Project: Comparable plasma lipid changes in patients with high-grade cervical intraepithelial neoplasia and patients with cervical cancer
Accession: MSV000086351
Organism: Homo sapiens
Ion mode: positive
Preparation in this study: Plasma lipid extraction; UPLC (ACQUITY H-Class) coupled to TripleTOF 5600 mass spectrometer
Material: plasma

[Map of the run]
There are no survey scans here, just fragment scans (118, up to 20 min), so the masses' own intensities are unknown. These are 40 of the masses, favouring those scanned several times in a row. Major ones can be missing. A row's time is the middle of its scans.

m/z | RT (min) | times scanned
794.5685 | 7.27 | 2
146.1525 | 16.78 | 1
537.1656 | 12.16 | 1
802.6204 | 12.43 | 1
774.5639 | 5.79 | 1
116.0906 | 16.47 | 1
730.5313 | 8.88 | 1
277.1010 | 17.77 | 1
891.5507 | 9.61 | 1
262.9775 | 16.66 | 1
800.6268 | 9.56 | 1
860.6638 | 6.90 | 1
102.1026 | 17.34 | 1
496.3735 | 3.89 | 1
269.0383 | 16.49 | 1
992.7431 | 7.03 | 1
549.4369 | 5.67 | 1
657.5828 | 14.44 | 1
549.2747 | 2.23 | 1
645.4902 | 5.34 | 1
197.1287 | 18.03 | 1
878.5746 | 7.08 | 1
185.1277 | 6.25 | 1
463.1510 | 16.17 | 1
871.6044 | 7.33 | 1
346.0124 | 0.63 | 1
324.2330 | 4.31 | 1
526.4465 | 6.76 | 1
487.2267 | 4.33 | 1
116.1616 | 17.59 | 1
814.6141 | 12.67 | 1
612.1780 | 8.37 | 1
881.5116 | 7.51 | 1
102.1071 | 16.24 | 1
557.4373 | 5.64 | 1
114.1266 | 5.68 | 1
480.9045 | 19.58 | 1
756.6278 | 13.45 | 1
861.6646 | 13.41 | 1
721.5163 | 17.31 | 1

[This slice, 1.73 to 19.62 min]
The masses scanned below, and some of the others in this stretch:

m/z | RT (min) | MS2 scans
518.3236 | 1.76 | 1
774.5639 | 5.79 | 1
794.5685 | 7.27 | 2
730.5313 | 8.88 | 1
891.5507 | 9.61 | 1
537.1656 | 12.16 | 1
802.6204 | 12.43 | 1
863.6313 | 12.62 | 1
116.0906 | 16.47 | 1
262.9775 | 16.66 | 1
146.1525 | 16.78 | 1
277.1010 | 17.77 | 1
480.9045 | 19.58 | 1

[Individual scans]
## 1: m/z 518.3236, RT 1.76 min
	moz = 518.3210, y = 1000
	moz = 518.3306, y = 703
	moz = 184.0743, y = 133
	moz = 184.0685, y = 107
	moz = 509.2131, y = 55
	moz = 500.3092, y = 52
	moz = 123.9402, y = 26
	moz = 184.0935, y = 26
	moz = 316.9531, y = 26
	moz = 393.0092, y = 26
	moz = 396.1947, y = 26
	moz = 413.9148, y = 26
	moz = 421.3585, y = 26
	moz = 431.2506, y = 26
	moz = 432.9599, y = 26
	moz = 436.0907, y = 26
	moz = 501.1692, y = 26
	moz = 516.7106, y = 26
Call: A weak lead: LPC 18:3, C26H48NO7P, [M+H]+.

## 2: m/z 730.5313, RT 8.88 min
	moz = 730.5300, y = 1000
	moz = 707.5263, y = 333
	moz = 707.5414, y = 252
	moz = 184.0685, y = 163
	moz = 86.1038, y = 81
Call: Ion formula probably C40H77NO8P+.

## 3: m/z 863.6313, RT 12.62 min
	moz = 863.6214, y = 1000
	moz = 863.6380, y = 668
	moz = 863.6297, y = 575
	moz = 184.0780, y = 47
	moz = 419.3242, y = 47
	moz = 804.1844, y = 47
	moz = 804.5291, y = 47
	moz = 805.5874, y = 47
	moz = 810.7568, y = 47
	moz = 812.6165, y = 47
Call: Ion formula probably C49H88N2O8P+.

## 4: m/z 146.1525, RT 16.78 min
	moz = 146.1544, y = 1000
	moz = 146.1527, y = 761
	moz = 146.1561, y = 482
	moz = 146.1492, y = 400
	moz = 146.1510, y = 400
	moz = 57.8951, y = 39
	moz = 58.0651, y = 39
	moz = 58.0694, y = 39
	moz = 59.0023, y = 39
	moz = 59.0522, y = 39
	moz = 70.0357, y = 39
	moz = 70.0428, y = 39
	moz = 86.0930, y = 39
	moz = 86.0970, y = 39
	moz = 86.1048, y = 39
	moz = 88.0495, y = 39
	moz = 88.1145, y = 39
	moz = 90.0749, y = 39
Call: Ion formula probably C8H20NO+. A better scan would help confirm this.

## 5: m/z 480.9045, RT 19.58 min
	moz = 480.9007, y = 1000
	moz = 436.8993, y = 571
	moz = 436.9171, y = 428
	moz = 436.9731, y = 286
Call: Reads as inorganic or metal-containing ion.

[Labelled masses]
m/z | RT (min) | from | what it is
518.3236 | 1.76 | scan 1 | tentatively LPC 18:3, C26H48NO7P [M+H]+
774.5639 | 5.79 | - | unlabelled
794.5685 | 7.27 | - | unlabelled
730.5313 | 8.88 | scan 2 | tentatively C40H77NO8P+
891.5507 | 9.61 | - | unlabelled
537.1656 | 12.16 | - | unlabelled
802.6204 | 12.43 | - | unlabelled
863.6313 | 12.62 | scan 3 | tentatively C49H88N2O8P+
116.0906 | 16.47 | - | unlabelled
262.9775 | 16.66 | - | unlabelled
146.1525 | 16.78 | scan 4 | tentatively C8H20NO+
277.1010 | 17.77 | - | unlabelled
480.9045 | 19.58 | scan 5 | probably an inorganic or metal-containing ion